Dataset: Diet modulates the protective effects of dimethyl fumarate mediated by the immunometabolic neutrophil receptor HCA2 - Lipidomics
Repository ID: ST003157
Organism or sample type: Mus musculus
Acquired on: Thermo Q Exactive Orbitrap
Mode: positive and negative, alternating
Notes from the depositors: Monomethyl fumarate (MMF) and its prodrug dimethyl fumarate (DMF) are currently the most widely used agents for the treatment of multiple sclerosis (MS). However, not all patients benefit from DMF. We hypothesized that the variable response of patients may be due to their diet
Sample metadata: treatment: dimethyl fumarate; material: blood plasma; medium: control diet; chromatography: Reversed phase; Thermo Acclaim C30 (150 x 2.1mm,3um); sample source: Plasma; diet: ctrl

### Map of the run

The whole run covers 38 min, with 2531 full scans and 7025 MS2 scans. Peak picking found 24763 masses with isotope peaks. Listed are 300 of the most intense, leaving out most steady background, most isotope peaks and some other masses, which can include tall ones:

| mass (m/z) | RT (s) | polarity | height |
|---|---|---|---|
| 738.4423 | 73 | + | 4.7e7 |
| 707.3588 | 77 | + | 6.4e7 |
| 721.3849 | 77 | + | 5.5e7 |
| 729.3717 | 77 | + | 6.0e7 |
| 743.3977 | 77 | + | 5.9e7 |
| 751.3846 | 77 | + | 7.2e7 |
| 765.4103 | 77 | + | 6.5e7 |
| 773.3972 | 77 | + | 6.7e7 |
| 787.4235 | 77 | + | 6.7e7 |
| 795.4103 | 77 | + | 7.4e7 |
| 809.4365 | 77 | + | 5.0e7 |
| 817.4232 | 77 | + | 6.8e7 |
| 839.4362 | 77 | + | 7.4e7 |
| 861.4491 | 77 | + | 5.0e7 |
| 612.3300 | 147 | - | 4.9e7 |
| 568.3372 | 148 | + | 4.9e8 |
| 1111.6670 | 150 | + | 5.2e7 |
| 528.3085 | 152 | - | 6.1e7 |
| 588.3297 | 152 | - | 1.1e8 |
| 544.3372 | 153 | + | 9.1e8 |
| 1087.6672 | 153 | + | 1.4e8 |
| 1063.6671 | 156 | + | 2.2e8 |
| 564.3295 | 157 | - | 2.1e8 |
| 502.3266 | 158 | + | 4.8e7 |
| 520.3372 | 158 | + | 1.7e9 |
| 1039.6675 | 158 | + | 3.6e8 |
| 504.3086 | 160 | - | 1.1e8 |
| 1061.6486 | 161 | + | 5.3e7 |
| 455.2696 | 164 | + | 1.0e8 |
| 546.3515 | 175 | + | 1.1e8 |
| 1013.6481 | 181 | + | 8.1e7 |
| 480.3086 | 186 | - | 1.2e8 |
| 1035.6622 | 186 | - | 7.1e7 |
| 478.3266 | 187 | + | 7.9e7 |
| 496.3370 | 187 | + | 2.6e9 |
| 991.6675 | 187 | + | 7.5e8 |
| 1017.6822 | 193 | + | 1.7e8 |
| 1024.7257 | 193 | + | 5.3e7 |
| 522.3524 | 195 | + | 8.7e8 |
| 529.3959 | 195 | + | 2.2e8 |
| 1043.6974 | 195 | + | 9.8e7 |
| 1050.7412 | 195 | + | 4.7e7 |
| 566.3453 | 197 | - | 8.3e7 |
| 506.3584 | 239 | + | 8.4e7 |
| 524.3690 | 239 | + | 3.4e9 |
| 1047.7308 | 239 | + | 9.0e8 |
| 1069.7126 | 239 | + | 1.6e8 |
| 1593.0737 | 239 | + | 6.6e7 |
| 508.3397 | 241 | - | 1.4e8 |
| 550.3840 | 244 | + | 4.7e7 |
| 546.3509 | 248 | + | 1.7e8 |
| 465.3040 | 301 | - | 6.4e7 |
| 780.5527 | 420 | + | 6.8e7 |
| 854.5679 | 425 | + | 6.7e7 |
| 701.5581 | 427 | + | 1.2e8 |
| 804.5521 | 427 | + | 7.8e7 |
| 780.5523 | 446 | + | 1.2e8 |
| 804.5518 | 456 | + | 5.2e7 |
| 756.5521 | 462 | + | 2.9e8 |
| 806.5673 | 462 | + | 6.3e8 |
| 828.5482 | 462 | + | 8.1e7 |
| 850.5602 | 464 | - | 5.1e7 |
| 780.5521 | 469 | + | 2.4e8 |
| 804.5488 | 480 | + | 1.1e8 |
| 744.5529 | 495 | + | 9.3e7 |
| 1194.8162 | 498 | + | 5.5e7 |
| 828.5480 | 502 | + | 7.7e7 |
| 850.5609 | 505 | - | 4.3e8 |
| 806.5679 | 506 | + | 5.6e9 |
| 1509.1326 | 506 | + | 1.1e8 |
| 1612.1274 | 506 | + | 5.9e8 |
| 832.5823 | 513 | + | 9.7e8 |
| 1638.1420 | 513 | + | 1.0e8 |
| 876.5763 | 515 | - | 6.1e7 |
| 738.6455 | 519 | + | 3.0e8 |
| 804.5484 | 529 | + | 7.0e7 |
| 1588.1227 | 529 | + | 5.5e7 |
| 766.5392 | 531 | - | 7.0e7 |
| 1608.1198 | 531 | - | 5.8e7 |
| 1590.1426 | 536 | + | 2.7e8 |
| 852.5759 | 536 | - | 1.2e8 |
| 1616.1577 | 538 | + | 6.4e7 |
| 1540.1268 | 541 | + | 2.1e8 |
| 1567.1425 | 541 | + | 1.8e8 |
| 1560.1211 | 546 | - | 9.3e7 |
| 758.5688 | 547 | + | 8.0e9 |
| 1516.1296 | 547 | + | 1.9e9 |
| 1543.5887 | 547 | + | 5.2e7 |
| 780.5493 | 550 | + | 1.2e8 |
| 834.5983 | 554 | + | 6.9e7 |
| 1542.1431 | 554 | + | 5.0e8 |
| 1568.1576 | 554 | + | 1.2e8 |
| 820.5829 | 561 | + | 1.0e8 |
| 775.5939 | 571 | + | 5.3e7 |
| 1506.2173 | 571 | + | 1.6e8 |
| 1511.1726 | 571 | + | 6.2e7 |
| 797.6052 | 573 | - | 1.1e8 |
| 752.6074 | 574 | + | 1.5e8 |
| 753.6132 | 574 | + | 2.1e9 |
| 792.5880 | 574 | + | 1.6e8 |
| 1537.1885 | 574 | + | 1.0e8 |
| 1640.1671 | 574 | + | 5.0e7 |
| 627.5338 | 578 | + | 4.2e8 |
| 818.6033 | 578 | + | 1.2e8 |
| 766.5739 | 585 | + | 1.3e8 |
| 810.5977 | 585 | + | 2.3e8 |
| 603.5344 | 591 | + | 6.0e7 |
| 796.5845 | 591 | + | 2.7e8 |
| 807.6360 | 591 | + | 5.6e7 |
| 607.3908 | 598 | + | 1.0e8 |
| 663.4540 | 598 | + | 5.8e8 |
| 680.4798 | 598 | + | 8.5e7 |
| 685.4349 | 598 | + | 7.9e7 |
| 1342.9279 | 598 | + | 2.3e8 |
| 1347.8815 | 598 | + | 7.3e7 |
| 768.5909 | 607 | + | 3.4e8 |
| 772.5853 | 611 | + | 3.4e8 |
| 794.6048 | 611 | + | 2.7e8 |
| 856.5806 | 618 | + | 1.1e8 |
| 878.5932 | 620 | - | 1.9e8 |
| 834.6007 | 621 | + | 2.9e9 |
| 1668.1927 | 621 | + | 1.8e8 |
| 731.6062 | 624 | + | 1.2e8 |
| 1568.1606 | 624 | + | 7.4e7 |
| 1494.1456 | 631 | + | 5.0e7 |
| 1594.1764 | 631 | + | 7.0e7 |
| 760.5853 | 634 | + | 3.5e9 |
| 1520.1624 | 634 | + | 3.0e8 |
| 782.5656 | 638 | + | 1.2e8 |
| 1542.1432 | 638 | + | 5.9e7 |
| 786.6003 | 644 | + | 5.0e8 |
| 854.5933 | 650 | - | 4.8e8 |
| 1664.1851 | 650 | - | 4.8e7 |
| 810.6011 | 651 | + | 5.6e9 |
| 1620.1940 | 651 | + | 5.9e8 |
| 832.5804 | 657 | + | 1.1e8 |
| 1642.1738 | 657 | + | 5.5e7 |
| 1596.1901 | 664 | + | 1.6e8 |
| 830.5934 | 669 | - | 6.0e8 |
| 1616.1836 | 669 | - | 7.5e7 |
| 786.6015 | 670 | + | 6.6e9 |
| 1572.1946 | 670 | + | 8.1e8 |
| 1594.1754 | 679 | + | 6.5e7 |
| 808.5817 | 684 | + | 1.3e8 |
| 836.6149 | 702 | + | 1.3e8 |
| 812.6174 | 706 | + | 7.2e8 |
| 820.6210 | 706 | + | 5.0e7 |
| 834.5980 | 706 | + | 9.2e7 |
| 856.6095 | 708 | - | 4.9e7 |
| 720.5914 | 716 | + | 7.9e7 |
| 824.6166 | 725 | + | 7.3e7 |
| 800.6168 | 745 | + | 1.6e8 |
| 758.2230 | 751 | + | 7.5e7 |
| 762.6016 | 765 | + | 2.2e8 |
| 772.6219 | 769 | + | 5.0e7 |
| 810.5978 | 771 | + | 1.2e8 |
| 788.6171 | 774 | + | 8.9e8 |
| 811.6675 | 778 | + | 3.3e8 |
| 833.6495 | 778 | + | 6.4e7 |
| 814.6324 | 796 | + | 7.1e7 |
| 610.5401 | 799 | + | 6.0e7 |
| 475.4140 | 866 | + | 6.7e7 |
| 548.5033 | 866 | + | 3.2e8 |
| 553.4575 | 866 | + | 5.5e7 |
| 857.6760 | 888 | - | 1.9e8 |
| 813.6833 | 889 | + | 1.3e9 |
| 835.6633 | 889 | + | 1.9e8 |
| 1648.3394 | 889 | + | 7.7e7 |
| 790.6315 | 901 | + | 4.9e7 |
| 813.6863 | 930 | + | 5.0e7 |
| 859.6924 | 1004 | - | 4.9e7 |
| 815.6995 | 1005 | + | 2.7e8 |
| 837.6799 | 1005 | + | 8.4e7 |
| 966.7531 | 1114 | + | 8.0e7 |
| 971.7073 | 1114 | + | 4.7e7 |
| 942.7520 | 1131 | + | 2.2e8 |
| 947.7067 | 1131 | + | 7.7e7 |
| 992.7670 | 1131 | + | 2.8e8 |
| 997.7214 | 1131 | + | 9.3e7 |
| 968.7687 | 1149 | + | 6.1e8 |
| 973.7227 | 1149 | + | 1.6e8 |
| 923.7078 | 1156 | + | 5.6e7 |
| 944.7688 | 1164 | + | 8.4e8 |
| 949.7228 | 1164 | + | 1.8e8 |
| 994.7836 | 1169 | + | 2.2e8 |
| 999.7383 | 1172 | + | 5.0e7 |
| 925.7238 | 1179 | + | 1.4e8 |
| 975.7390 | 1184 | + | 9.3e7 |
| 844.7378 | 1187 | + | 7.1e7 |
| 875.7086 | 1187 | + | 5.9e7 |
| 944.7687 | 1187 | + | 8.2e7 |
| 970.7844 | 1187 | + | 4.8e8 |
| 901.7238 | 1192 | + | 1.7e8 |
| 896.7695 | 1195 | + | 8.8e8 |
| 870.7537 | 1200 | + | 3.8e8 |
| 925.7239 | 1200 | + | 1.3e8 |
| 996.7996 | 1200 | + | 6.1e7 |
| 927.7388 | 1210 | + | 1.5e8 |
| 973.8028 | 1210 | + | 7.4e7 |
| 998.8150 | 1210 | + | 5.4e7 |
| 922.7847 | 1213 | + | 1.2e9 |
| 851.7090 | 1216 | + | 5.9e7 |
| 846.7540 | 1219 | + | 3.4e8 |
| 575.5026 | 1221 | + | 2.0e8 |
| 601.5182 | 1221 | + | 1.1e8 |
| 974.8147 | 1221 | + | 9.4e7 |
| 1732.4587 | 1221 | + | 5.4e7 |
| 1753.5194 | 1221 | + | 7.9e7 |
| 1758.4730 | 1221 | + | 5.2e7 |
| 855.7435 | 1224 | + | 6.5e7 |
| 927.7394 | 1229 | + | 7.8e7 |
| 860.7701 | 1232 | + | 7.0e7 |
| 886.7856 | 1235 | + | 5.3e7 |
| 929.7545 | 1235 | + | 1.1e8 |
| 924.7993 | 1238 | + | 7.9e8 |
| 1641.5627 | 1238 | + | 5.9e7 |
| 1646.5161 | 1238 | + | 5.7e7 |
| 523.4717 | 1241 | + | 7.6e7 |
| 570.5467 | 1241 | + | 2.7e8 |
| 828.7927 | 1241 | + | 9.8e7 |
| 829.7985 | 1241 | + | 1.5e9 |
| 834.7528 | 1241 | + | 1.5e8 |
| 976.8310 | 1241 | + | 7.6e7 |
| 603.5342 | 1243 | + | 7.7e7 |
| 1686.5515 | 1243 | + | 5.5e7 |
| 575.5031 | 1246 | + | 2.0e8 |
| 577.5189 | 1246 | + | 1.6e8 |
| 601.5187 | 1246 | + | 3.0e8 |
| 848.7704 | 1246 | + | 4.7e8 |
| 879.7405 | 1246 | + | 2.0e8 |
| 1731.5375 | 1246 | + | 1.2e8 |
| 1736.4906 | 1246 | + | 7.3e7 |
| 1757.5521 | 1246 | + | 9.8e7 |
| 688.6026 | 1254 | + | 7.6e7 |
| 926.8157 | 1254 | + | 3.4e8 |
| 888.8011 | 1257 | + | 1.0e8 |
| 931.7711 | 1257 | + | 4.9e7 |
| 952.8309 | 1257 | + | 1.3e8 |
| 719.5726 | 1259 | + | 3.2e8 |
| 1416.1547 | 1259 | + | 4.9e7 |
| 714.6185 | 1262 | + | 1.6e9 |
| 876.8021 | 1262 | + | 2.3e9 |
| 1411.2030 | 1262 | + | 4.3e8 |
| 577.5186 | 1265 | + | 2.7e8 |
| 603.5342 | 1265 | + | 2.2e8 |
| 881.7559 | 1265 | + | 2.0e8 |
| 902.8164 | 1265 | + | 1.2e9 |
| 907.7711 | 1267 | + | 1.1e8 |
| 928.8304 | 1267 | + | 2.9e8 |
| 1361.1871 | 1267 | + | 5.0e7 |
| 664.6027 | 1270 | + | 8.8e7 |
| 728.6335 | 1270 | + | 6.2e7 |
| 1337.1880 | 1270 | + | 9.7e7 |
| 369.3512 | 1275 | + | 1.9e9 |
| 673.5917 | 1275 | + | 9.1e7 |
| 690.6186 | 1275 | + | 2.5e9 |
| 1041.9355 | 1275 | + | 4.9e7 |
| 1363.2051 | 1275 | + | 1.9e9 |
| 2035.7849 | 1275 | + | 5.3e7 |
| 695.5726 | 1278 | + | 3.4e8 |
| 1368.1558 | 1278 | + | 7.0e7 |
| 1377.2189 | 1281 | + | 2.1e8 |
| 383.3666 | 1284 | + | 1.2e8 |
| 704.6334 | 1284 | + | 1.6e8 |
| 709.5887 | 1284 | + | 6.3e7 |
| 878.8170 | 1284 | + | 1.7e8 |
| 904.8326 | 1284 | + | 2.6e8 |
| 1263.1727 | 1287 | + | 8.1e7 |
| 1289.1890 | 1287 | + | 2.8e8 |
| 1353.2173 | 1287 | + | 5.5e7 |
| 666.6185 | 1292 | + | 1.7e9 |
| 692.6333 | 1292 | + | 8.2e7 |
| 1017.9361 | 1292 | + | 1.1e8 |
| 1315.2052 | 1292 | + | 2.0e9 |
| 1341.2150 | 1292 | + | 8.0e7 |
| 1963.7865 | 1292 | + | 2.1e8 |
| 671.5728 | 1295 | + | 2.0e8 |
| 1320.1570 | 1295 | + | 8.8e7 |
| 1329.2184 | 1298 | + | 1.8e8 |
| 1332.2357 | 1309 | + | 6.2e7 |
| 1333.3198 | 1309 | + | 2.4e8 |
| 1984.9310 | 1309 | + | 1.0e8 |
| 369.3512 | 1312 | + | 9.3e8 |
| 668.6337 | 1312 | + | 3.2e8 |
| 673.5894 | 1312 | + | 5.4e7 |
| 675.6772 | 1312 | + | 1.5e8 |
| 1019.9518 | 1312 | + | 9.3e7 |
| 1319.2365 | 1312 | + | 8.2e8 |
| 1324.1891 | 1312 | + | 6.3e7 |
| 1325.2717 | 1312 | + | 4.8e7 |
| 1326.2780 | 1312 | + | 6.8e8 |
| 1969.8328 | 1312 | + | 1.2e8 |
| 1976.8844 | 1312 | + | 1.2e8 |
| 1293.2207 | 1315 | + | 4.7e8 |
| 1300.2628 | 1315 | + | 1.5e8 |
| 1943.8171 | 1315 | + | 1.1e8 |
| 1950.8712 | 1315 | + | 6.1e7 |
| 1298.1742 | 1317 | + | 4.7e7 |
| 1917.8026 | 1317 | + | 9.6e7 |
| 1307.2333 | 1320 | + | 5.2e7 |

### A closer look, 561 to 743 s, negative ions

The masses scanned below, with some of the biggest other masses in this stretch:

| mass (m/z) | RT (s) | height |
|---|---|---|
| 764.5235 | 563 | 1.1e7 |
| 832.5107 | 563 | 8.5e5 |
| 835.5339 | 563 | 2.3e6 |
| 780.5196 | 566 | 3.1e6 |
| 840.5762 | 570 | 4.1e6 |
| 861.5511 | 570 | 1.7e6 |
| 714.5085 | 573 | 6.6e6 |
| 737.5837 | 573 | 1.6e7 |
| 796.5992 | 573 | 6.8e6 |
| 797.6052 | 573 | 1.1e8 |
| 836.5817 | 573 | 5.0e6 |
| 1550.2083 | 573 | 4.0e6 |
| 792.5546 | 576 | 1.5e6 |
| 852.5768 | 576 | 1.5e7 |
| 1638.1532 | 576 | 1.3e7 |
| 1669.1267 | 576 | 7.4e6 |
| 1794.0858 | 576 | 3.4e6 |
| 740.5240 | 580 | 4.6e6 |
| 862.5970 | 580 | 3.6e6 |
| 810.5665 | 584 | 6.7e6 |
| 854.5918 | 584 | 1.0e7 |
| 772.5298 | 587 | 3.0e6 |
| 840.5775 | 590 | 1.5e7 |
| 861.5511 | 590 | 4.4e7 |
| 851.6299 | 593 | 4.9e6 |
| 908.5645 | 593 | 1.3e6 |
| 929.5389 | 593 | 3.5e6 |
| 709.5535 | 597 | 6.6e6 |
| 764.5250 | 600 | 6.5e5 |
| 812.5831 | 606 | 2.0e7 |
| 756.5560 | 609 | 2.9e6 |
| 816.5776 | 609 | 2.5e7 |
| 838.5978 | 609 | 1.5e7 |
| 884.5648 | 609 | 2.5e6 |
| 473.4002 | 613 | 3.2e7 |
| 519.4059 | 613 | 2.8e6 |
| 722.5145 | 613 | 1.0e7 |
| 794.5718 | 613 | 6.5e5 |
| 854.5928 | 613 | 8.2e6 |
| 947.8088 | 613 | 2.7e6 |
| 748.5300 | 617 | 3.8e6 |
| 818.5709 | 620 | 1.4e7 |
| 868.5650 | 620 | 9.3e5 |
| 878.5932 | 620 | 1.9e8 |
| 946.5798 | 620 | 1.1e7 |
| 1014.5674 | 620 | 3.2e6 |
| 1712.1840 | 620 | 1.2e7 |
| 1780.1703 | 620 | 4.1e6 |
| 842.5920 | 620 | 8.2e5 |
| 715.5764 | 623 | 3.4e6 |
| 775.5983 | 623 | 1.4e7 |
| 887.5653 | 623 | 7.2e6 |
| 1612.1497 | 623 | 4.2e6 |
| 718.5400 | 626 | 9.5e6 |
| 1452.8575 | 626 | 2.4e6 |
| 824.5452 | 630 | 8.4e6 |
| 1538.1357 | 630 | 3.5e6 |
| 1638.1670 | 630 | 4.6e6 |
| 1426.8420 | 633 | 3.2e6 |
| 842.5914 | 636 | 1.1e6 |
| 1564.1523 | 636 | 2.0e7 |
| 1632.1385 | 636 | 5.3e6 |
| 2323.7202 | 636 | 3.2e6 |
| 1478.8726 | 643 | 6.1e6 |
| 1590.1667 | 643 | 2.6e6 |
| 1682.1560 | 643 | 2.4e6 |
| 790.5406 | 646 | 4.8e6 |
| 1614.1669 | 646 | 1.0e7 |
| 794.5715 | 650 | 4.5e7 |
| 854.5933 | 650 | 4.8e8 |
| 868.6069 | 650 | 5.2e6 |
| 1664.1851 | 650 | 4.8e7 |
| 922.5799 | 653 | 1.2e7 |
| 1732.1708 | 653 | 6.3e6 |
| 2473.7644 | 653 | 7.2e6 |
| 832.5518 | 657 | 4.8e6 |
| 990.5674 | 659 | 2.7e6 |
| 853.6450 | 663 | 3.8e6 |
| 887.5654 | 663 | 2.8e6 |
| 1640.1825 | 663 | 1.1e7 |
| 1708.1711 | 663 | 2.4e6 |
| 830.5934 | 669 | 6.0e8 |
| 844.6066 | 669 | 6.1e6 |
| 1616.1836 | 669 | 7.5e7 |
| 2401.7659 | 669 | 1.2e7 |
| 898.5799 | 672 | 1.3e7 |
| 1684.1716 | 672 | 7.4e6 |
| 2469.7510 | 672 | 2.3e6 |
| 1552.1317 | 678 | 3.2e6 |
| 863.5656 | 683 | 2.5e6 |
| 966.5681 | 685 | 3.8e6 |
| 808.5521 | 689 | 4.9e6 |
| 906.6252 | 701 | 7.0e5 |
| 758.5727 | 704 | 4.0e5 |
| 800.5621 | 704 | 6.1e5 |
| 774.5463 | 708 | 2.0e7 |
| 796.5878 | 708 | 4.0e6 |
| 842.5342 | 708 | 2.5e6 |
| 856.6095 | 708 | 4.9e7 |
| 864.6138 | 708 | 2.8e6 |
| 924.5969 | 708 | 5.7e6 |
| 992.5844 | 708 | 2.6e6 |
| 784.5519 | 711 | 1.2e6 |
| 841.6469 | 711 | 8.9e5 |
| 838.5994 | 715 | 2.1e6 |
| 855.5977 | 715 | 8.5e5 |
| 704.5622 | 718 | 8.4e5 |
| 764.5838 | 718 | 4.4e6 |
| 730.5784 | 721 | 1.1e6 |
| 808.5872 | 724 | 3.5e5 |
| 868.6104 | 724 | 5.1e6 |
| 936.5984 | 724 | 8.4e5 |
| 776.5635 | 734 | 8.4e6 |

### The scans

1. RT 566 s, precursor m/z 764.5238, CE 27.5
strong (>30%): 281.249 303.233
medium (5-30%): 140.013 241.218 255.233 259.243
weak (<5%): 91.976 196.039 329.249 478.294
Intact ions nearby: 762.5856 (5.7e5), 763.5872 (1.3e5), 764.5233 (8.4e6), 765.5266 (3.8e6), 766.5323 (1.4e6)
[M-H]- of PE 18:1_20:4, C43H76NO8P (rule-based lipid annotation). Chain lengths come from the fragments; sn-positions and double-bond positions are open.
Fragment ions: 140.013 C2H7NO4P-; 241.218 C15H29O2-; 255.233 C16H31O2-; 259.243 C19H31-; 281.249 C18H33O2-; 303.233 C20H31O2-; 478.294 C23H45NO7P-

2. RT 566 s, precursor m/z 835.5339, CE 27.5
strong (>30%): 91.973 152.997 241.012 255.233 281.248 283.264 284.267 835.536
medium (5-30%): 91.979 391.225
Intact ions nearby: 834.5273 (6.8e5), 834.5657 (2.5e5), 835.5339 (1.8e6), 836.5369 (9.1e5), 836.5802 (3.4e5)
phosphatidylinositol; PI 16:0_18:1; C43H81O13P; [M-H]-. Chain lengths come from the fragments; sn-positions and double-bond positions are open.
Fragment ions: 152.997 C3H6O5P-; 241.012 C6H10O8P-; 255.233 C16H31O2-; 281.248 C18H33O2-; 283.264 C18H35O2-; 391.225 C19H36O6P-; 835.536 C43H80O13P- precursor

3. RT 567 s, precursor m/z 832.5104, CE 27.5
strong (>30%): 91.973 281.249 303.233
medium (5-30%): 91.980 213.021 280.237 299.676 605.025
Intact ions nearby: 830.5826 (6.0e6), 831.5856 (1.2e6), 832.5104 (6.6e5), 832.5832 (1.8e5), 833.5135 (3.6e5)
Elutes with scan 1, and together they fit one molecule, C43H76NO8P, as [M-H]- there and [M-H+HCOONa]- here. [M-H+HCOONa]- of PE 38:5, C43H76NO8P. This ion alone may not settle the call. (p = 0.92).
Fragment ions: 281.249 C18H33O2-

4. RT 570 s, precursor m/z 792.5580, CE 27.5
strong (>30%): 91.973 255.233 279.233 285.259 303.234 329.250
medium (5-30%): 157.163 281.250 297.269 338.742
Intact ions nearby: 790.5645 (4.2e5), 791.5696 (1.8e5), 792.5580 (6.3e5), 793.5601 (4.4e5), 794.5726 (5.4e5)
Likely formula C45H80NO8P ([M-H]-, ion C45H79NO8P-). (p = 0.96).
Fragment ions: 255.233 C16H31O2-; 279.233 C18H31O2-; 281.250 C18H33O2-; 285.259 C21H33-; 303.234 C20H31O2-; 329.250 C22H33O2-
Candidates for C45H80NO8P [M-H]-, with the chance of each: PE-NMe2(16:0/22:5(4Z,7Z,10Z,13Z,16Z)), CCCCCC=CCC=CCC=CCC=CCC=CCCC(=O)OC(COC(=O)CCCCCCCCCCCCCCC)COP(=O)(O)OCCN(C)C (0.21); PE-NMe2(22:5(4Z,7Z,10Z,13Z,16Z)/16:0), CCCCCC=CCC=CCC=CCC=CCC=CCCC(=O)OCC(COP(=O)(O)OCCN(C)C)OC(=O)CCCCCCCCCCCCCCC (0.15); PE-NMe2(20:4(5Z,8Z,11Z,14Z)/18:1(11Z)), CCCCCC=CCC=CCC=CCC=CCCCC(=O)OCC(COP(=O)(O)OCCN(C)C)OC(=O)CCCCCCCCCC=CCCCCCC (0.06); PE-NMe2(18:1(9Z)/20:4(8Z,11Z,14Z,17Z)), CCC=CCC=CCC=CCC=CCCCCCCC(=O)OC(COC(=O)CCCCCCCC=CCCCCCCCC)COP(=O)(O)OCCN(C)C (0.04); none of these (0.54)

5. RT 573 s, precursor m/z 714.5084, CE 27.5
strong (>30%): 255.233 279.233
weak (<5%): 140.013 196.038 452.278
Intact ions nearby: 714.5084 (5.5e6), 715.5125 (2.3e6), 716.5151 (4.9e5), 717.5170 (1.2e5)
Lipid: PE 16:0_18:2 (C39H74NO8P, [M-H]-). Chain lengths come from the fragments; sn-positions and double-bond positions are open.
Fragment ions: 255.233 C16H31O2-; 279.233 C18H31O2-

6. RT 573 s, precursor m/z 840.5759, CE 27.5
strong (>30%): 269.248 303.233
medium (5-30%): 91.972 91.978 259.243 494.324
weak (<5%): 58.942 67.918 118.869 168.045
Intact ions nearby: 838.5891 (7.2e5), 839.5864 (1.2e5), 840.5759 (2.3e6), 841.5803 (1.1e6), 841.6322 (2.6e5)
Ion formula C46H83NO10P-; adduct and structure open. (p = 0.98). Likely class: Glycerophospholipids.
Fragment ions: 168.045 C4H11NO4P-; 259.243 C19H31-; 269.248 C17H33O2-; 303.233 C20H31O2-; 494.324 C24H49NO7P-

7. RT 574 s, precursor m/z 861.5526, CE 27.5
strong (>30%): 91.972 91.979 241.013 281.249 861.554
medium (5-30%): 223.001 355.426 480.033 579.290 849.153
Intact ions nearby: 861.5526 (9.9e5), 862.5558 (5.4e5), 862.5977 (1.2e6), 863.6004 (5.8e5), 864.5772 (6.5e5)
[M-H]- of PI 18:1_18:1, C45H83O13P (rule-based lipid annotation). Double-bond positions are not determined.
Fragment ions: 223.001 C6H8O7P-; 241.013 C6H10O8P-; 281.249 C18H33O2-; 861.554 C45H82O13P- precursor

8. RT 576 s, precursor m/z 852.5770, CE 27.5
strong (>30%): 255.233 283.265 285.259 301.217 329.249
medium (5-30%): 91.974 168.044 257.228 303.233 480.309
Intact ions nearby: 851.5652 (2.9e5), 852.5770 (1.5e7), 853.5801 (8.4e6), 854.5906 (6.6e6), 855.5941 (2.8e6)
Lipid: PC 38:5 (C46H82NO8P, [M+HCOO]-).
Fragment ions: 168.044 C4H11NO4P-; 255.233 C16H31O2-; 257.228 C19H29-; 283.265 C18H35O2-; 285.259 C21H33-; 301.217 C20H29O2-; 303.233 C20H31O2-; 329.249 C22H33O2-; 480.309 C23H47NO7P-

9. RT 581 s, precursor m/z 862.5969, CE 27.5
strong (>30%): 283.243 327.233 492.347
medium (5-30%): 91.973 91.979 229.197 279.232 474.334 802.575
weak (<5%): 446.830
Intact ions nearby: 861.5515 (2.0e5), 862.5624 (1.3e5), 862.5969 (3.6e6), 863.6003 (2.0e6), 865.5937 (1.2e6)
Likely formula C48H84NO7P ([M+HCOO]-, ion C49H85NO9P-). (p = 0.93). Likely class: Glycerophospholipids.
Fragment ions: 229.197 C17H25-; 279.232 C18H31O2-; 283.243 C21H31-; 802.575 C47H81NO7P-

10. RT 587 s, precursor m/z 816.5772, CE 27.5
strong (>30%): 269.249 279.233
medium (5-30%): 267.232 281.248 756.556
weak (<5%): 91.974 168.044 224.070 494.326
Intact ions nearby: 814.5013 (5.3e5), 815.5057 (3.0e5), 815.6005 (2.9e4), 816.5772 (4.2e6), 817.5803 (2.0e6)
Lipid: PC 17:0_18:2 (C43H82NO8P, [M+HCOO]-). Double-bond positions are not determined.
Fragment ions: 267.232 C17H31O2-; 269.249 C17H33O2-; 279.233 C18H31O2-; 281.248 C18H33O2-; 494.326 C24H49NO7P-; 756.556 C42H79NO8P-

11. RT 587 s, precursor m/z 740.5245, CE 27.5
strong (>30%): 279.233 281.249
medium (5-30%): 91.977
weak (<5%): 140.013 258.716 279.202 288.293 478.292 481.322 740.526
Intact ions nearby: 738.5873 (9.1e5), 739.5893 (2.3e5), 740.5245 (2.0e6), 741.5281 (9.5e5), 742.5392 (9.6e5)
Fragments are those of a phosphatidylethanolamine. Mass fits PE 18:1_18:2, C41H76NO8P, as [M-H]-. Double-bond positions are not determined.
Fragment ions: 279.233 C18H31O2-; 281.249 C18H33O2-; 740.526 C41H75NO8P- precursor

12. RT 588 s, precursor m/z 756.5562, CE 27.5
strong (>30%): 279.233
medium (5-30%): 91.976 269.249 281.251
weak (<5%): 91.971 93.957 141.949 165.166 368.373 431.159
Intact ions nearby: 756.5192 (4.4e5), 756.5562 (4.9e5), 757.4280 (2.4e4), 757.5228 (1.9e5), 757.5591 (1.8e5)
Likely formula C42H80NO8P ([M-H]-, ion C42H79NO8P-). (p = 0.96).
Fragment ions: 269.249 C17H33O2-; 279.233 C18H31O2-; 281.251 C18H33O2-

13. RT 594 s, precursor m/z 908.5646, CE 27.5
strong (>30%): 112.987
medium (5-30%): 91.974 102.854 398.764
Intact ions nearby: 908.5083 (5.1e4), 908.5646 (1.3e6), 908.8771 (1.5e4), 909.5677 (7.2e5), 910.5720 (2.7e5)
Ion formula C47H84NNaO12P-; adduct and structure open. This ion alone may not settle the call. (p = 0.96).
Fragment ions: 112.987 C2H2NaO4-

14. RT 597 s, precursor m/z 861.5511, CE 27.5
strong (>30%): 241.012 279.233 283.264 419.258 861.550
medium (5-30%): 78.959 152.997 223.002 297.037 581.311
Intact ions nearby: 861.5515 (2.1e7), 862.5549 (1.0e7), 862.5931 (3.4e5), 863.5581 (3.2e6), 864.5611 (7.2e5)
Fragments are those of a phosphatidylinositol. Mass fits PI 18:0_18:2, C45H83O13P, as [M-H]-. Chain lengths come from the fragments; sn-positions and double-bond positions are open.
Fragment ions: 78.959 O3P-; 152.997 C3H6O5P-; 223.002 C6H8O7P-; 241.012 C6H10O8P-; 279.233 C18H31O2-; 283.264 C18H35O2-; 581.311 C27H50O11P-; 861.550 C45H82O13P- precursor

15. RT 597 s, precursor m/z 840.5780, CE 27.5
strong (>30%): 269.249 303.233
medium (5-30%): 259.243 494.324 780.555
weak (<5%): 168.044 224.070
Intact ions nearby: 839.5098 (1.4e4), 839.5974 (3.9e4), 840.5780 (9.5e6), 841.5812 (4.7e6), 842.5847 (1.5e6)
PC 17:0_20:4, C45H82NO8P, [M+HCOO]-; phosphatidylcholine by its class-specific fragments. Double-bond positions are not determined.
Fragment ions: 168.044 C4H11NO4P-; 259.243 C19H31-; 269.249 C17H33O2-; 303.233 C20H31O2-; 494.324 C24H49NO7P-; 780.555 C44H79NO8P-

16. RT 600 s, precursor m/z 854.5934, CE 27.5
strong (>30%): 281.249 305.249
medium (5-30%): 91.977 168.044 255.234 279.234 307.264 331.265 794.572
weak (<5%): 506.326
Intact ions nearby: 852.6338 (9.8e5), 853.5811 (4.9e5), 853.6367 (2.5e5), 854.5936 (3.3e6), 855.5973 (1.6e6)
Lipid: PC 18:1_20:3 (C46H84NO8P, [M+HCOO]-).
Fragment ions: 168.044 C4H11NO4P-; 255.234 C16H31O2-; 279.234 C18H31O2-; 281.249 C18H33O2-; 305.249 C20H33O2-; 307.264 C20H35O2-; 331.265 C22H35O2-; 794.572 C45H81NO8P-

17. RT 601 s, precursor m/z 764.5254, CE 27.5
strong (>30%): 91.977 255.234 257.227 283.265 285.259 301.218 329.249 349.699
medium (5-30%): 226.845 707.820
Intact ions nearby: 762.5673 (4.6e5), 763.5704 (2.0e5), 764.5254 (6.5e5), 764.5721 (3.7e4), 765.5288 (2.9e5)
Likely formula C43H76NO8P ([M-H]-, ion C43H75NO8P-). (p = 0.95).
Fragment ions: 255.234 C16H31O2-; 257.227 C19H29-; 283.265 C18H35O2-; 285.259 C21H33-; 301.218 C20H29O2-; 329.249 C22H33O2-

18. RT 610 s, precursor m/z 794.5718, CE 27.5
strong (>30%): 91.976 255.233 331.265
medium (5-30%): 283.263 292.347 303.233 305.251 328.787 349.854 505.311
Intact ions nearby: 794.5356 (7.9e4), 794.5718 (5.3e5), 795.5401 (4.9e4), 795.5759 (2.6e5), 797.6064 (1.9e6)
Likely formula C45H82NO8P ([M-H]-, ion C45H81NO8P-). (p = 0.96).
Fragment ions: 255.233 C16H31O2-; 283.263 C18H35O2-; 303.233 C20H31O2-; 305.251 C20H33O2-; 331.265 C22H35O2-; 505.311 C29H46O5P-
Candidates for C45H82NO8P [M-H]-, with the chance of each: PE-NMe2(22:4(7Z,10Z,13Z,16Z)/16:0), CCCCCC=CCC=CCC=CCC=CCCCCCC(=O)OCC(COP(=O)(O)OCCN(C)C)OC(=O)CCCCCCCCCCCCCCC (0.14); PE-NMe2(16:0/22:4(7Z,10Z,13Z,16Z)), CCCCCC=CCC=CCC=CCC=CCCCCCC(=O)OC(COC(=O)CCCCCCCCCCCCCCC)COP(=O)(O)OCCN(C)C (0.14); PE-NMe2(18:1(11Z)/20:3(8Z,11Z,14Z)), CCCCCC=CCC=CCC=CCCCCCCC(=O)OC(COC(=O)CCCCCCCCCC=CCCCCCC)COP(=O)(O)OCCN(C)C (0.04); PE-NMe2(20:3(8Z,11Z,14Z)/18:1(9Z)), CCCCCC=CCC=CCC=CCCCCCCC(=O)OCC(COP(=O)(O)OCCN(C)C)OC(=O)CCCCCCCC=CCCCCCCCC (0.04); none of these (0.64)

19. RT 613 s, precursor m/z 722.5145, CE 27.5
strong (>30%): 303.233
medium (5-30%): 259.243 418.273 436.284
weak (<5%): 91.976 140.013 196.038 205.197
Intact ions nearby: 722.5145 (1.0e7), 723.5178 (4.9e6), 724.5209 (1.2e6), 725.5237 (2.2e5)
Ion formula C41H73NO7P-; adduct and structure open. (p = 1.00). Likely class: Glycerophospholipids.
Fragment ions: 259.243 C19H31-; 303.233 C20H31O2-; 418.273 C21H41NO5P-; 436.284 C21H43NO6P-

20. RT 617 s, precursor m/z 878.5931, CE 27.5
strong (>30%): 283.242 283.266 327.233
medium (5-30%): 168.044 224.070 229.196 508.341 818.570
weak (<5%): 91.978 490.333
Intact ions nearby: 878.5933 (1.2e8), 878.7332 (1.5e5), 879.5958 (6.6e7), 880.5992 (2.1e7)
Lipid: PC 18:0_22:6 (C48H84NO8P, [M+HCOO]-).
Fragment ions: 168.044 C4H11NO4P-; 224.070 C7H15NO5P-; 229.196 C17H25-; 283.242 C21H31-; 283.266 C18H35O2-; 508.341 C25H51NO7P-; 818.570 C47H81NO8P-

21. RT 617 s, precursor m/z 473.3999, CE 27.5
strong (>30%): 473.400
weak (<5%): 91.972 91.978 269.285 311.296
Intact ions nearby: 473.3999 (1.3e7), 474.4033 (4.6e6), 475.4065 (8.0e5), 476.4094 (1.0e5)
Likely formula C31H54O3 ([M-H]-, ion C31H53O3-). (p = 0.95). Likely class: Fatty Acyls.
Fragment ions: 269.285 C18H37O-; 311.296 C20H39O2-; 473.400 C31H53O3- precursor
Candidates for C31H54O3 [M-H]-, with the chance of each: octadecyl 3-(3-tert-butyl-4-hydroxyphenyl)propanoate, CCCCCCCCCCCCCCCCCCOC(=O)CCc1ccc(O)c(C(C)(C)C)c1 (0.23); octadecyl 3-(3-butan-2-yl-4-hydroxyphenyl)propanoate, CCCCCCCCCCCCCCCCCCOC(=O)CCc1ccc(O)c(C(C)CC)c1 (0.09); octadecyl 3-(2-tert-butyl-4-hydroxyphenyl)propanoate, CCCCCCCCCCCCCCCCCCOC(=O)CCc1ccc(O)cc1C(C)(C)C (0.05); octadecyl 3-(3-butyl-4-hydroxyphenyl)propanoate, CCCCCCCCCCCCCCCCCCOC(=O)CCc1ccc(O)c(CCCC)c1 (0.03); none of these (0.60)

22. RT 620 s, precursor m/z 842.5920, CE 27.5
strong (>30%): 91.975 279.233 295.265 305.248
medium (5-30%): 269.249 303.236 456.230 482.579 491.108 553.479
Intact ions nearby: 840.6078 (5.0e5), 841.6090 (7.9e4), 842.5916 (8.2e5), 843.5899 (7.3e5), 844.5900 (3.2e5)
Likely formula C45H84NO8P ([M+HCOO]-, ion C46H85NO10P-). (p = 0.94). Likely class: Glycerophospholipids.
Fragment ions: 269.249 C17H33O2-; 279.233 C18H31O2-; 295.265 C19H35O2-; 303.236 C20H31O2-; 305.248 C20H33O2-; 553.479 C34H66O3P-

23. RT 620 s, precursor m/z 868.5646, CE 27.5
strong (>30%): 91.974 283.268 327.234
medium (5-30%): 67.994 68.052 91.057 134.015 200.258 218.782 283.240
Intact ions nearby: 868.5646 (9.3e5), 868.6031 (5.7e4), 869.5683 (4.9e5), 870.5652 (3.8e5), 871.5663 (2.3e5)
Elutes with scan 20, and the two masses fit one molecule, C48H84NO8P, as [M+HCOO]- there and [M+Cl]- here. Without that clue: Low-mass fragments fit 91.057 C7H7-, 68.052 C4H6N-.

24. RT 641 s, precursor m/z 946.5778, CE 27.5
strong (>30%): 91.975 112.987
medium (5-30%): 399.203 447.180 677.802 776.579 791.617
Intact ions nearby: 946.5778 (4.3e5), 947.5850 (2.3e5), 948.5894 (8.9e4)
This mass peaks at the same time as that of scan 20, and the two masses fit one molecule, C48H84NO8P, as [M+HCOO]- there and [M+HCOO+HCOONa]- here. So this ion is probably C50H86NNaO12P-.
Fragment ions: 112.987 C4HO4-

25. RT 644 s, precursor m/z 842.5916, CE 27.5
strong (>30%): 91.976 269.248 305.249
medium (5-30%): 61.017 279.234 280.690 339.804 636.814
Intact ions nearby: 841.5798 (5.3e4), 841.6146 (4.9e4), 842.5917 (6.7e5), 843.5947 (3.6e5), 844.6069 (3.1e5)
Ion formula C46H85NO10P-; adduct and structure open. (p = 1.00).
Fragment ions: 269.248 C17H33O2-; 279.234 C18H31O2-; 305.249 C20H33O2-

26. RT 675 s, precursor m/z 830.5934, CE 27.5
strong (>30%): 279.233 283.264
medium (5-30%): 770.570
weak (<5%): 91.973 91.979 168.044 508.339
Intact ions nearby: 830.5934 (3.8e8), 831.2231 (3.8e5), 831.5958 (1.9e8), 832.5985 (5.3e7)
Level 3: PC 18:0_18:2 | C44H84NO8P | [M+HCOO]-. Double-bond positions are not determined.
Fragment ions: 279.233 C18H31O2-; 283.264 C18H35O2-; 770.570 C43H81NO8P-

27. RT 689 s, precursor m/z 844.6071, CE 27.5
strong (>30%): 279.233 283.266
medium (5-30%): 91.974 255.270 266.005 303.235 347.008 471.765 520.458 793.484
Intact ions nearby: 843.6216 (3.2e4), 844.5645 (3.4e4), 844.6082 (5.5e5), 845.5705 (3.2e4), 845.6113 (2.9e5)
Ion formula C46H87NO10P-; adduct and structure open. (p = 1.00). Likely class: Glycerophospholipids.
Fragment ions: 255.270 C17H35O-; 279.233 C18H31O2-; 283.266 C18H35O2-; 303.235 C20H31O2-; 520.458 C29H62NO6-

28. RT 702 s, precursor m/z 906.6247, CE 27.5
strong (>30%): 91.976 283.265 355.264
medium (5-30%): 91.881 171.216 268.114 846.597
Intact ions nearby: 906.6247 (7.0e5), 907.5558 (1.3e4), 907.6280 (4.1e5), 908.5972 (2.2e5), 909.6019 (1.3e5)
[M+HCOO]- of PC 18:0_24:6, C50H88NO8P (rule-based lipid annotation).
Fragment ions: 268.114 C20H14N-; 283.265 C18H35O2-

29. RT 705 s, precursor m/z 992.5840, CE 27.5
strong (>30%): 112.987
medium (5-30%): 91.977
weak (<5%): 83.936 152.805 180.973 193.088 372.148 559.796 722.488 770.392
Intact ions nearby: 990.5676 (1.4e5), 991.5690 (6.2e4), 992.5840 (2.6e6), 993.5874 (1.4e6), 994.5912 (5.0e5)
Best ion formula, uncertain: C51H88NNaO14P-. This ion alone may not settle the call. (p = 0.70).
Fragment ions: 112.987 C2H2NaO4-

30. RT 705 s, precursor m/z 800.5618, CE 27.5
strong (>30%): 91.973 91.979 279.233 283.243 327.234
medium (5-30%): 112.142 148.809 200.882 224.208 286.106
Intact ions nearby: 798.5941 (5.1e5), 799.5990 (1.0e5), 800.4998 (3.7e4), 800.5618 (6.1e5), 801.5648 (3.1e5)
Probably PE O-42:8, C47H80NO7P, as [M-H]-. A better scan would help confirm this. (p = 0.71).
Fragment ions: 279.233 C18H31O2-; 283.243 C21H31-; 286.106 C9H21NO7P-; 327.234 C22H31O2-

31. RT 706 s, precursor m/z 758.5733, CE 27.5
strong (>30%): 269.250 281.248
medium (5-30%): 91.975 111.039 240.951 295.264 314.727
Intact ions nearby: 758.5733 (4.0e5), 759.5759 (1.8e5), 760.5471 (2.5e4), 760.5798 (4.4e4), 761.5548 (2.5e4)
Likely formula C42H82NO8P ([M-H]-, ion C42H81NO8P-). (p = 0.95).
Fragment ions: 269.250 C17H33O2-; 281.248 C18H33O2-; 295.264 C19H35O2-

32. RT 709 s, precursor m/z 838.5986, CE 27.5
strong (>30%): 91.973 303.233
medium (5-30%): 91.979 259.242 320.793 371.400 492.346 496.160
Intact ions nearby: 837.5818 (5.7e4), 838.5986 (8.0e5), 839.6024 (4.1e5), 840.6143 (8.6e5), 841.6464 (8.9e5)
Likely formula C46H84NO7P ([M+HCOO]-, ion C47H85NO9P-). (p = 0.71).
Fragment ions: 259.242 C19H31-; 303.233 C20H31O2-; 492.346 C25H51NO6P-

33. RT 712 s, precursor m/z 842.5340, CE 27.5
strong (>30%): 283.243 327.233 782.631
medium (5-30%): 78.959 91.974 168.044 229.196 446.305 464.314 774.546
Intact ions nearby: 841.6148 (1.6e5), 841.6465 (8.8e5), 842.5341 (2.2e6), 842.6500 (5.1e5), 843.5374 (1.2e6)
Probably PE O-40:7, C45H78NO7P, as [M-H+HCOONa]-. This ion alone may not settle the call. (p = 0.83).
Fragment ions: 78.959 O3P-; 229.196 C17H25-

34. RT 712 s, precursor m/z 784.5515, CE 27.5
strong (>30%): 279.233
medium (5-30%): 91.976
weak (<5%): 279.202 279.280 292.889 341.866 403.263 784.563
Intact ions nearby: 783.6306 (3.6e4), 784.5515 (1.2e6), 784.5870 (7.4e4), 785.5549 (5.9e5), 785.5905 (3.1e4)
[M-H]- of C43H80NO9P; a weak lead is CCCCCC=CCC=CCCCCCCCC(=O)OC(COC(=O)CCCCCCCCCCCCCCC)COP(=O)(O)OCCNC(=O)CCC or something close to it. (p = 0.51).
Fragment ions: 279.233 C18H31O2-
Candidates for C43H80NO9P [M-H]-, with the chance of each: CCCCCC=CCC=CCCCCCCCC(=O)OC(COC(=O)CCCCCCCCCCCCCCC)COP(=O)(O)OCCNC(=O)CCC (0.06); CCCCCC=CCC=CCCCCCCCC(=O)OC(COC(C)=O)COP(=O)(O)OCCNC(=O)CCCCCCCCCCCCCCCCC (0.06); CCCCCC=CCC=CCCCCCCCC(=O)OCC(COP(=O)(O)OCCNC(=O)CCCCCCCCCCCCCCCCC)OC(C)=O (0.04); none of these (0.84)

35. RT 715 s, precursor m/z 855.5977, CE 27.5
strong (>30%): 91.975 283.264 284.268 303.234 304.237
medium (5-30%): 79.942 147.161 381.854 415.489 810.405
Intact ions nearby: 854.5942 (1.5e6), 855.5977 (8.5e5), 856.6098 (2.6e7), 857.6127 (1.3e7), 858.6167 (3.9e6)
Probably PC 38:4, C46H84NO8P, as [M+HCOO]-. The selected precursor is its M+1 isotope peak. (p = 0.74)

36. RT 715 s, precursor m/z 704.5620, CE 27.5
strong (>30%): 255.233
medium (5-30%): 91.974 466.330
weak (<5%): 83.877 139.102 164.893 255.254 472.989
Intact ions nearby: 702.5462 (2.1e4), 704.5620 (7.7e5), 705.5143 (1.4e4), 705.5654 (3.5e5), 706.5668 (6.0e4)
Likely formula C39H80NO7P ([M-H]-, ion C39H79NO7P-). A better scan would help confirm this. (p = 0.91).
Fragment ions: 255.233 C16H31O2-; 466.330 C23H49NO6P-

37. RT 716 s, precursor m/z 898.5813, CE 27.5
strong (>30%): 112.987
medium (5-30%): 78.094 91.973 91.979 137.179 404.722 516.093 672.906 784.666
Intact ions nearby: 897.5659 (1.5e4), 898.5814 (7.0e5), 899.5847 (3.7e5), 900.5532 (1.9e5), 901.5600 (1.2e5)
This mass peaks at the same time as that of scan 26, and the two masses fit one molecule, C44H84NO8P, as [M+HCOO]- there and [M+HCOO+HCOONa]- here. That would make the ion C46H86NNaO12P-.
Fragment ions: 112.987 C2H2NaO4-

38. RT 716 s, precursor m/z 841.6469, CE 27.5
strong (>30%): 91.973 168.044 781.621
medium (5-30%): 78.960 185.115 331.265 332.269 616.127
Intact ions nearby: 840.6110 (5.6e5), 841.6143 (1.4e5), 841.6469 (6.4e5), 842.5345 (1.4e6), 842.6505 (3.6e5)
Ion formula C47H90N2O8P-; adduct and structure open. (p = 0.90).
Fragment ions: 78.960 O3P-; 168.044 C4H11NO4P-; 331.265 C22H35O2-; 781.621 C45H86N2O6P-

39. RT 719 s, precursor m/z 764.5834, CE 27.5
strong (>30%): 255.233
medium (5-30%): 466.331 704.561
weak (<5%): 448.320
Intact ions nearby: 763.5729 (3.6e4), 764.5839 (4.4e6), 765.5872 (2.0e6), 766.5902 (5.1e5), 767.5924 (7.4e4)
Likely formula C40H82NO7P ([M+HCOO]-, ion C41H83NO9P-). (p = 0.98). Likely class: Glycerophospholipids.
Fragment ions: 255.233 C16H31O2-; 466.331 C23H49NO6P-; 704.561 C39H79NO7P-

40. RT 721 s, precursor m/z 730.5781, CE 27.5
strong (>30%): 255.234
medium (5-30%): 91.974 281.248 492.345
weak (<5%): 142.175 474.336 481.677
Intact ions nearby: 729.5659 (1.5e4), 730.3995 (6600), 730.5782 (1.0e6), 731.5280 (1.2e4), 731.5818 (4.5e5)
Likely formula C41H82NO7P ([M-H]-, ion C41H81NO7P-). (p = 0.92). Likely class: Glycerophospholipids.
Fragment ions: 255.234 C16H31O2-; 281.248 C18H33O2-; 492.345 C25H51NO6P-

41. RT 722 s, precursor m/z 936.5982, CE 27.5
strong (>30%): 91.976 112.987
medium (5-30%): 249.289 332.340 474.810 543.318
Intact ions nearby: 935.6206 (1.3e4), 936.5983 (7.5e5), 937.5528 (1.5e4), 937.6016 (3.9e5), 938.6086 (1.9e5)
Ion formula C49H88NNaO12P-; adduct and structure open. This ion alone may not settle the call.

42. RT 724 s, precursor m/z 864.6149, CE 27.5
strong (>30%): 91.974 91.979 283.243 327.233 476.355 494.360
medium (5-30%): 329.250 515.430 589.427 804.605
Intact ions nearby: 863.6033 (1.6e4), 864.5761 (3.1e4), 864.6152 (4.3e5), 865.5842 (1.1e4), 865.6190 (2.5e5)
Best ion formula, uncertain: C49H87NO9P-. (p = 0.65).
Fragment ions: 283.243 C21H31-; 329.250 C22H33O2-; 476.355 C25H51NO5P-; 494.360 C25H53NO6P-; 589.427 C32H62O7P-

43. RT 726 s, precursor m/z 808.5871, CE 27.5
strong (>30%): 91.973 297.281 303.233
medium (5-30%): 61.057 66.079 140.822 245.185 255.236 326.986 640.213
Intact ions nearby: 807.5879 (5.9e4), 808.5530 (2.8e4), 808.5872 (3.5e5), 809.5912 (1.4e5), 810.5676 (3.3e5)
Likely formula C46H84NO8P ([M-H]-, ion C46H83NO8P-). (p = 0.80). Likely class: Glycerophospholipids.
Fragment ions: 255.236 C16H31O2-; 297.281 C19H37O2-; 303.233 C20H31O2-

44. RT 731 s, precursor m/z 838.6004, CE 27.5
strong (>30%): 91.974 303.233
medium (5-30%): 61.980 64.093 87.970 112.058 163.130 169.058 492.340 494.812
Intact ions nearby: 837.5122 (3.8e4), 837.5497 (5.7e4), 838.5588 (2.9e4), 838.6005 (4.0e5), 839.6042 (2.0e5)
Best ion formula, uncertain: C47H85NO9P-. (p = 0.71). Likely class: Glycerophospholipids. A better scan would help confirm this.
Fragment ions: 303.233 C20H31O2-; 492.340 C29H49O4P-•

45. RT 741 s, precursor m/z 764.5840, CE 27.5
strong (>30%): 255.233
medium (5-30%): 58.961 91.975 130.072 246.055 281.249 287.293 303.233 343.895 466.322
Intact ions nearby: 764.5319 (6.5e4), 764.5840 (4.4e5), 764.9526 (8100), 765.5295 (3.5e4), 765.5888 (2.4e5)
Ion formula C41H83NO9P-; adduct and structure open. (p = 0.95). Likely class: Glycerophospholipids. A better scan would help confirm this.
Fragment ions: 255.233 C16H31O2-; 281.249 C18H33O2-; 303.233 C20H31O2-

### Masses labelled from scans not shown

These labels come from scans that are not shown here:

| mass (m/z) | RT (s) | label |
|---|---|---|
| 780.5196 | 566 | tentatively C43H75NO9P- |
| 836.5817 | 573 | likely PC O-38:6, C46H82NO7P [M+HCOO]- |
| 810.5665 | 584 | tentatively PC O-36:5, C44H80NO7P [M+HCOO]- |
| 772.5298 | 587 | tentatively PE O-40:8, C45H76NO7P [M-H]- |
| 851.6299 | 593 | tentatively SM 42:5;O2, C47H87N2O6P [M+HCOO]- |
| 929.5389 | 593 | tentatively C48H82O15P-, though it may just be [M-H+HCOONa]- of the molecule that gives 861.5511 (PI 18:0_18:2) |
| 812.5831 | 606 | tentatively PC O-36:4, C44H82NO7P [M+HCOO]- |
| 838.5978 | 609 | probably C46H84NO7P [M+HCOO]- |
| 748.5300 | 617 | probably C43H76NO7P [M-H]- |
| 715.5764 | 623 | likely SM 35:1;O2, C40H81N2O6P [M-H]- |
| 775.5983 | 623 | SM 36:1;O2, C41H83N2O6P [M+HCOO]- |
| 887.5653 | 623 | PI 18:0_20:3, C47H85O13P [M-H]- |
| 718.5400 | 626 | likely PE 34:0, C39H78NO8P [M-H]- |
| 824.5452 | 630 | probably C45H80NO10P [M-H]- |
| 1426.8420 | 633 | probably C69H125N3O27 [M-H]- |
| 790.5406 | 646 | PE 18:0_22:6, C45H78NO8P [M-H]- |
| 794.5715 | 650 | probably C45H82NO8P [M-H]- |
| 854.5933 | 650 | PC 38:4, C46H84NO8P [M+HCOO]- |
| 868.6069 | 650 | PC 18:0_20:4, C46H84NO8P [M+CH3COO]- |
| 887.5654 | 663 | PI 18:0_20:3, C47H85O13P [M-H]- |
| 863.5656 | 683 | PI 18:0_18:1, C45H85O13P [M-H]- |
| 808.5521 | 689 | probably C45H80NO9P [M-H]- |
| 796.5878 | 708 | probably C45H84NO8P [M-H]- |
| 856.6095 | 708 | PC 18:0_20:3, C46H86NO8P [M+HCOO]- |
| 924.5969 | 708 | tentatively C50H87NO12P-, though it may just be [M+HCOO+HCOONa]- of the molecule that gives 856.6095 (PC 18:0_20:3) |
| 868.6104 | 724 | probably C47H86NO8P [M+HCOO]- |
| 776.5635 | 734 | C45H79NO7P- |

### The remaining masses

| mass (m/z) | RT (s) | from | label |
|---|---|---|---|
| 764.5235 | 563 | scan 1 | PE 18:1_20:4, C43H76NO8P [M-H]- |
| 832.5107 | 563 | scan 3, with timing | probably [M-H+HCOONa]- of the molecule that gives 764.5235 (PE 18:1_20:4) |
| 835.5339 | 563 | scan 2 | PI 16:0_18:1, C43H81O13P [M-H]- |
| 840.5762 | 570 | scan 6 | C46H83NO10P- |
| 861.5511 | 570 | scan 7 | PI 18:1_18:1, C45H83O13P [M-H]- |
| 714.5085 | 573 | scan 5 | PE 16:0_18:2, C39H74NO8P [M-H]- |
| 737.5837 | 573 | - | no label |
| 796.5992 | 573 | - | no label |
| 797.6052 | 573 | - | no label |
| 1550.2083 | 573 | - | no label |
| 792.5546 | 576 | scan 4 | probably C45H80NO8P [M-H]- |
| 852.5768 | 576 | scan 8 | PC 38:5, C46H82NO8P [M+HCOO]- |
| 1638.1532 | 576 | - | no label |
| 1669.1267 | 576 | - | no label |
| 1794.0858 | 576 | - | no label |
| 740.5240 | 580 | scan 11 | PE 18:1_18:2, C41H76NO8P [M-H]- |
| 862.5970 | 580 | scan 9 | probably C48H84NO7P [M+HCOO]- |
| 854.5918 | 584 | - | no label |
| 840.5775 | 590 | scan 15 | PC 17:0_20:4, C45H82NO8P [M+HCOO]- |
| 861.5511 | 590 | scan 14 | PI 18:0_18:2, C45H83O13P [M-H]- |
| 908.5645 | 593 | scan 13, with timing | probably [M+HCOO+HCOONa]- of the molecule that gives 840.5775 (PC 17:0_20:4) |
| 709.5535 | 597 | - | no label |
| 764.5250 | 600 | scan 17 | probably C43H76NO8P [M-H]- |
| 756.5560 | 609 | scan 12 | probably C42H80NO8P [M-H]- |
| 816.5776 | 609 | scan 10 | PC 17:0_18:2, C43H82NO8P [M+HCOO]- |
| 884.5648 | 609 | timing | probably [M+HCOO+HCOONa]- of the molecule that gives 816.5776 (PC 17:0_18:2) |
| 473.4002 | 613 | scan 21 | probably C31H54O3 [M-H]- |
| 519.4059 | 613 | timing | probably [M+HCOO]- of the molecule that gives 473.4002 (C31H54O3) |
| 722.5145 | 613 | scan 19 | C41H73NO7P- |
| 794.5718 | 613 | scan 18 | probably C45H82NO8P [M-H]- |
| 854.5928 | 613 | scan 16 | PC 18:1_20:3, C46H84NO8P [M+HCOO]- |
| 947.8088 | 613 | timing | probably [2M-H]- of the molecule that gives 473.4002 (C31H54O3) |
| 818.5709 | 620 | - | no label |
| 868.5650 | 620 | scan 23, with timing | probably [M+Cl]- of the molecule that gives 878.5932 (PC 18:0_22:6) |
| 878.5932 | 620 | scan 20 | PC 18:0_22:6, C48H84NO8P [M+HCOO]- |
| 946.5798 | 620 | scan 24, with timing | probably [M+HCOO+HCOONa]- of the molecule that gives 878.5932 (PC 18:0_22:6) |
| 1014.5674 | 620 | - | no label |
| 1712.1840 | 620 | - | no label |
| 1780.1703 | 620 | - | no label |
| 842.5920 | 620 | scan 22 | probably C45H84NO8P [M+HCOO]- |
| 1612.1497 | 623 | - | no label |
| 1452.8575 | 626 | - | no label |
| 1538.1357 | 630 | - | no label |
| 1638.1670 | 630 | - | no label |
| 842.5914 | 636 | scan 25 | C46H85NO10P- |
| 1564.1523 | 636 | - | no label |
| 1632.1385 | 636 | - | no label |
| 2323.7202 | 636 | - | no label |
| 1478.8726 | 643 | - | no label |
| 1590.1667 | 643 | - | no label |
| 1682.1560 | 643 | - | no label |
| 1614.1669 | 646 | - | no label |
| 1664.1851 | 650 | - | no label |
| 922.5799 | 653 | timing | probably [M+HCOO+HCOONa]- of the molecule that gives 854.5933 (PC 38:4) |
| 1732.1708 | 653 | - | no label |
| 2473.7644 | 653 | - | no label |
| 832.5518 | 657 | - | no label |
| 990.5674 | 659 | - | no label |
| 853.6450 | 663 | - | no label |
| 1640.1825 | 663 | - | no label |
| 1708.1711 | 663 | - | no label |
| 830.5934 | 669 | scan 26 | PC 18:0_18:2, C44H84NO8P [M+HCOO]- |
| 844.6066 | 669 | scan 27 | C46H87NO10P- |
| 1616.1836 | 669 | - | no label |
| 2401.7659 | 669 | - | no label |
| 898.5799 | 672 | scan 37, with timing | probably [M+HCOO+HCOONa]- of the molecule that gives 830.5934 (PC 18:0_18:2) |
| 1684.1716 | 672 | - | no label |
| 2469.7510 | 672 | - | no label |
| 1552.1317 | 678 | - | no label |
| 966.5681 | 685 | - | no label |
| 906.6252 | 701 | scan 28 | PC 18:0_24:6, C50H88NO8P [M+HCOO]- |
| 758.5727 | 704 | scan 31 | probably C42H82NO8P [M-H]- |
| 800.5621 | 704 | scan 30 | likely PE O-42:8, C47H80NO7P [M-H]- |
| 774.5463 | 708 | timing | probably [M-H]- of the molecule that gives 842.5342 (likely PE O-40:7) |
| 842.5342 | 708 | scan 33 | likely PE O-40:7, C45H78NO7P [M-H+HCOONa]- |
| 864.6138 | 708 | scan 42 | tentatively C49H87NO9P- |
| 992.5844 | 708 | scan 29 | tentatively C51H88NNaO14P- |
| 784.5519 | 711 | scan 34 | tentatively CCCCCC=CCC=CCCCCCCCC(=O)OC(COC(=O)CCCCCCCCCCCCCCC)COP(=O)(O)OCCNC(=O)CCC or an isomer, C43H80NO9P [M-H]- |
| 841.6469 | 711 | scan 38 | C47H90N2O8P- |
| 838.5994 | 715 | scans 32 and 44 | probably C46H84NO7P [M+HCOO]- |
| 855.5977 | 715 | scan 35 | perhaps an isotope peak of C47H85NO10P- |
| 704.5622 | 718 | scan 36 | probably C39H80NO7P [M-H]- |
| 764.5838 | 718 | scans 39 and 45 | probably C40H82NO7P [M+HCOO]- |
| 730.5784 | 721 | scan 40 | probably C41H82NO7P [M-H]- |
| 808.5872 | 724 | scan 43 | probably C46H84NO8P [M-H]- |
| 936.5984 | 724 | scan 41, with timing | probably [M+HCOO+HCOONa]- of the molecule that gives 868.6104 (C47H86NO8P) |

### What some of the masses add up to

- At 563 s, 2 masses probably come from one molecule, PE 18:1_20:4 (C43H76NO8P): 764.5235 [M-H]- and 832.5107 [M-H+HCOONa]-.
- At 590 s, 2 masses probably come from one molecule, PC 17:0_20:4 (C45H82NO8P): 840.5775 [M+HCOO]- and 908.5645 [M+HCOO+HCOONa]-.
- At 609 s, 2 masses probably come from one molecule, PC 17:0_18:2 (C43H82NO8P): 816.5776 [M+HCOO]- and 884.5648 [M+HCOO+HCOONa]-.
- At 613 s, 3 masses probably come from one molecule, C31H54O3: 473.4002 [M-H]-, 519.4059 [M+HCOO]- and 947.8088 [2M-H]-.
- At 620 s, 3 masses probably come from one molecule, PC 18:0_22:6 (C48H84NO8P): 878.5932 [M+HCOO]-, 868.5650 [M+Cl]- and 946.5798 [M+HCOO+HCOONa]-.
- At 650 s, 2 masses probably come from one molecule, PC 38:4 (C46H84NO8P): 854.5933 [M+HCOO]- and 922.5799 [M+HCOO+HCOONa]-.
- At 669 s, 2 masses probably come from one molecule, PC 18:0_18:2 (C44H84NO8P): 830.5934 [M+HCOO]- and 898.5799 [M+HCOO+HCOONa]-.
- At 708 s, 2 masses probably come from one molecule, likely PE O-40:7 (C45H78NO7P): 842.5342 [M-H+HCOONa]- and 774.5463 [M-H]-.
- At 724 s, 2 masses probably come from one molecule, C47H86NO8P: 868.6104 [M+HCOO]- and 936.5984 [M+HCOO+HCOONa]-.